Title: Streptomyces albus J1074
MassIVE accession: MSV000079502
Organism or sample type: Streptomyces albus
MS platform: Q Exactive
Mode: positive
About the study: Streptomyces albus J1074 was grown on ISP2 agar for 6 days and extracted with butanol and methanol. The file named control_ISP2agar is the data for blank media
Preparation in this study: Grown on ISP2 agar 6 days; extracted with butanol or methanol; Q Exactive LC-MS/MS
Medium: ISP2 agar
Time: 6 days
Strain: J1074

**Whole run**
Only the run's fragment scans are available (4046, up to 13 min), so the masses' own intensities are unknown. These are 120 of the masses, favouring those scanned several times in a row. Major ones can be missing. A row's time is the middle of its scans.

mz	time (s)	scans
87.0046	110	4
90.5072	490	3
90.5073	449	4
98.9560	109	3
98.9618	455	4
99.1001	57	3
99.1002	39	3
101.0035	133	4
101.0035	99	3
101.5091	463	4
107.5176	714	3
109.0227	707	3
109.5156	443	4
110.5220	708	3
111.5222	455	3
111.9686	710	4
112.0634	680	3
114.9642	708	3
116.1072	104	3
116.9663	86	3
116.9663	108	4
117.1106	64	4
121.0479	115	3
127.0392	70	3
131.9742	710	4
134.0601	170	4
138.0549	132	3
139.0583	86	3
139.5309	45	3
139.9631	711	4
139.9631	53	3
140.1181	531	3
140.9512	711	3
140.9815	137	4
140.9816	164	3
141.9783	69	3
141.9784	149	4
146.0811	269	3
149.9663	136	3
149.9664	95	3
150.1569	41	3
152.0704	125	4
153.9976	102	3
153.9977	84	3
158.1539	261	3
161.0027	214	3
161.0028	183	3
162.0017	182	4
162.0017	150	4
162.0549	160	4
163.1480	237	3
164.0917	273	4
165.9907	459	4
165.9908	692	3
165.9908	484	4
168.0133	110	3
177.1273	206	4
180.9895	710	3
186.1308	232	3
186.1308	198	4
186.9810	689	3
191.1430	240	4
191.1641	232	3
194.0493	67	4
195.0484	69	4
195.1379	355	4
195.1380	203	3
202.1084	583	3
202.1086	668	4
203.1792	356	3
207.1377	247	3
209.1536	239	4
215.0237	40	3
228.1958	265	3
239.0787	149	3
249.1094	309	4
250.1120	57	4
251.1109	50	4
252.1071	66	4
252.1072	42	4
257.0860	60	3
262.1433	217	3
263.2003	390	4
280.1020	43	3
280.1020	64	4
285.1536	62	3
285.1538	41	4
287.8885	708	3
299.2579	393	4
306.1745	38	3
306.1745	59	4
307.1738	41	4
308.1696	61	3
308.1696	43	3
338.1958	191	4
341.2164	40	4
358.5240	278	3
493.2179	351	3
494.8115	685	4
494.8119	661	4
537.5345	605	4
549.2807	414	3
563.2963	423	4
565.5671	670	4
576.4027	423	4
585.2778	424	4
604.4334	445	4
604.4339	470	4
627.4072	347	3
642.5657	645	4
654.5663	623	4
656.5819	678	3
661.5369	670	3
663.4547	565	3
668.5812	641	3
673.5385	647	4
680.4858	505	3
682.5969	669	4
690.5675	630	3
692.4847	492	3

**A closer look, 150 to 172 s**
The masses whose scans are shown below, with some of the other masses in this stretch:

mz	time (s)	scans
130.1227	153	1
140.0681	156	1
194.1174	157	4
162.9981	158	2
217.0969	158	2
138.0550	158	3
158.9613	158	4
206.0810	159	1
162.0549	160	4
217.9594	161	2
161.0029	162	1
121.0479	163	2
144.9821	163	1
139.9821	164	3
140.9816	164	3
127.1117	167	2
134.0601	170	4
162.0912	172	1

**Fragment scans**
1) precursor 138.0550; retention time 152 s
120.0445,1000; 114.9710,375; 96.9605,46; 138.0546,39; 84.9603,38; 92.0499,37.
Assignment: Ion formula C7H8NO2+; adduct and structure open.
Assigned peaks: m/z 138.0546 C7H8NO2+ precursor; m/z 120.0445 C7H6NO+

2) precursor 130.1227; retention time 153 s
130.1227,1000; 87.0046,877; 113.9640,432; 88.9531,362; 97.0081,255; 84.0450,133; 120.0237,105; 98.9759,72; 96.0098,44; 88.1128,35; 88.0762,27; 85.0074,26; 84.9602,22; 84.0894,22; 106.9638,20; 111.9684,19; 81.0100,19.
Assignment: Tentative composition C7H16NO+. Some main peaks are unassigned, so the spectrum may be mixed.

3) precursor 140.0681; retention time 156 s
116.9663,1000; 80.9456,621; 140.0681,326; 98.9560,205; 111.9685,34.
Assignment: Likely inorganic or metal-containing ion.

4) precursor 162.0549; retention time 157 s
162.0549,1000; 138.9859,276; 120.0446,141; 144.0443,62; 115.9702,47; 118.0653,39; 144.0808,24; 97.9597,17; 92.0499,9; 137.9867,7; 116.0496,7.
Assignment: Ion C9H8NO2+, likely [M+H]+ of C9H7NO2; structure open.

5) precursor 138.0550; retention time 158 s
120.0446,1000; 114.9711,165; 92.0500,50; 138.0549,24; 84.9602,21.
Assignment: Ion formula C7H8NO2+; adduct and structure open.
Assigned peaks: m/z 138.0549 C7H8NO2+ precursor; m/z 120.0446 C7H6NO+; m/z 92.0500 C6H6N+

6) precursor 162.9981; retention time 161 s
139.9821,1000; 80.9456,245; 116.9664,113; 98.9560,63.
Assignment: Likely inorganic or metal-containing ion.

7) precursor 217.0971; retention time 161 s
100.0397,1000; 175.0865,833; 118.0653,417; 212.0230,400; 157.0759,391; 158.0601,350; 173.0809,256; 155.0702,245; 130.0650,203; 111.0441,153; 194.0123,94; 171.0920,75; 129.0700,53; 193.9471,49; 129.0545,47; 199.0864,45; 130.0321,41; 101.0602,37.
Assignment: Ion formula C12H13N2O2+; adduct and structure open. Likely class: Indoles and derivatives.
Assigned peaks: m/z 199.0864 C12H11N2O+; m/z 175.0865 C10H11N2O+; m/z 171.0920 C11H11N2+; m/z 158.0601 C10H8NO+; m/z 157.0759 C10H9N2+; m/z 130.0650 C9H8N+; m/z 129.0700 C10H9+; m/z 118.0653 C8H8N+; m/z 111.0441 C6H7O2+; m/z 100.0397 C4H6NO2+

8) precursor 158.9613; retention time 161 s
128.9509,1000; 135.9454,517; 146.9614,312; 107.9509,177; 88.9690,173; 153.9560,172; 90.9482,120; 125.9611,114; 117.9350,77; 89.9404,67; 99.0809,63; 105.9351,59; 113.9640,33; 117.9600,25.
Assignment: Likely salt cluster ion.

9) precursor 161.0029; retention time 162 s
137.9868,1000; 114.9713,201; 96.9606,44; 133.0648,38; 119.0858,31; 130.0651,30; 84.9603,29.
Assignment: Likely inorganic or metal-containing ion.

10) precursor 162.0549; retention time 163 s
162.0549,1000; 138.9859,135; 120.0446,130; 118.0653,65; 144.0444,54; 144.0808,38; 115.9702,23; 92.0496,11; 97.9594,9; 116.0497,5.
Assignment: Ion C9H8NO2+, likely [M+H]+ of C9H7NO2; structure open.
Assigned peaks: m/z 162.0549 C9H8NO2+ precursor; m/z 144.0444 C9H6NO+; m/z 120.0446 C7H6NO+; m/z 118.0653 C8H8N+; m/z 92.0496 C6H6N+

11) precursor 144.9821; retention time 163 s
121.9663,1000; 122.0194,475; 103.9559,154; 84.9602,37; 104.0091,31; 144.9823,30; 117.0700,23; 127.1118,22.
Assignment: Likely inorganic or metal-containing ion.

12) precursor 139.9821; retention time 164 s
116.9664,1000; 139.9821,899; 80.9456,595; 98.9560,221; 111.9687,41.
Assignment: Likely inorganic or metal-containing ion.

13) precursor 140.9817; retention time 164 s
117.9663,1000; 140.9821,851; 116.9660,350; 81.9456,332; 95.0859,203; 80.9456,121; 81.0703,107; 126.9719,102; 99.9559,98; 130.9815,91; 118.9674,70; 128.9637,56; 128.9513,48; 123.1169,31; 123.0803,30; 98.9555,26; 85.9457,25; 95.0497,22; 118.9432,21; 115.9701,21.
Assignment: Likely inorganic or metal-containing ion.

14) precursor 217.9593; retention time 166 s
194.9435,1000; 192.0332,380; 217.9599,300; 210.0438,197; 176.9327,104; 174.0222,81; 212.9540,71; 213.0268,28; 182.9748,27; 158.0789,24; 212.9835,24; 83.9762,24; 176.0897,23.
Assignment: Likely inorganic or metal-containing ion. A better scan would help confirm this.

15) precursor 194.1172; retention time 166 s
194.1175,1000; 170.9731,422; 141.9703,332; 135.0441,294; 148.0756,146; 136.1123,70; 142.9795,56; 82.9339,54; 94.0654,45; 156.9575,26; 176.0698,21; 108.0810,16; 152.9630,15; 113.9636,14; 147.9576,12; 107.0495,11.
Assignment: Tentative composition C11H16NO2+. A better scan would help confirm this.

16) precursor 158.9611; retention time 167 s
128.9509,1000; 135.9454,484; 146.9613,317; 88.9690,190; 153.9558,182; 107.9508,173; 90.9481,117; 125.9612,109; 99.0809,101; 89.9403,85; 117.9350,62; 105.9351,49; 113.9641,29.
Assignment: Likely inorganic or metal-containing ion.

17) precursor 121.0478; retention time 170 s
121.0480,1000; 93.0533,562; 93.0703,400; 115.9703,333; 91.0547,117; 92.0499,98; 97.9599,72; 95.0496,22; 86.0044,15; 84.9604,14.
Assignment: Losses from the precursor: CO to 93.0533.

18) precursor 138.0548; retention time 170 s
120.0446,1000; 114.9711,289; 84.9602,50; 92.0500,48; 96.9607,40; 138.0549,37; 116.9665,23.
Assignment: Ion formula C7H8NO2+; adduct and structure open.
Assigned peaks: m/z 138.0549 C7H8NO2+ precursor; m/z 120.0446 C7H6NO+; m/z 92.0500 C6H6N+

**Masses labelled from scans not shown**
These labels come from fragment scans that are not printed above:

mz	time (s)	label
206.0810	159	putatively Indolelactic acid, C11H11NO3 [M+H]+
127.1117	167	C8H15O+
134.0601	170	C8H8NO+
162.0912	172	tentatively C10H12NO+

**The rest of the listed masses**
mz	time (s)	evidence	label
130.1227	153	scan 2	tentatively C7H16NO+ (the spectrum may be mixed)
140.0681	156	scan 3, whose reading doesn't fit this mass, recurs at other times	unlabelled (perhaps background, or a peak's tail)
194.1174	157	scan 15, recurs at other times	tentatively C11H16NO2+ (perhaps background, or a peak's tail)
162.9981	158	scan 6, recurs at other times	probably an inorganic or metal-containing ion (perhaps background, or a peak's tail)
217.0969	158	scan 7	C12H13N2O2+
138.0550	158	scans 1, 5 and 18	C7H8NO2+
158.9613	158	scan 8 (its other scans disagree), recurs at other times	probably a salt cluster ion (perhaps background, or a peak's tail)
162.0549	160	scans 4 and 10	probably C9H7NO2 [M+H]+
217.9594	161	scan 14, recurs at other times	probably an inorganic or metal-containing ion (perhaps background, or a peak's tail)
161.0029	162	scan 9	probably an inorganic or metal-containing ion
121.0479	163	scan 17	unlabelled
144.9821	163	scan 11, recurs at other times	probably an inorganic or metal-containing ion (perhaps background, or a peak's tail)
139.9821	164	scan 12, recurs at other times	probably an inorganic or metal-containing ion (perhaps background, or a peak's tail)
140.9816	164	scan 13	probably an inorganic or metal-containing ion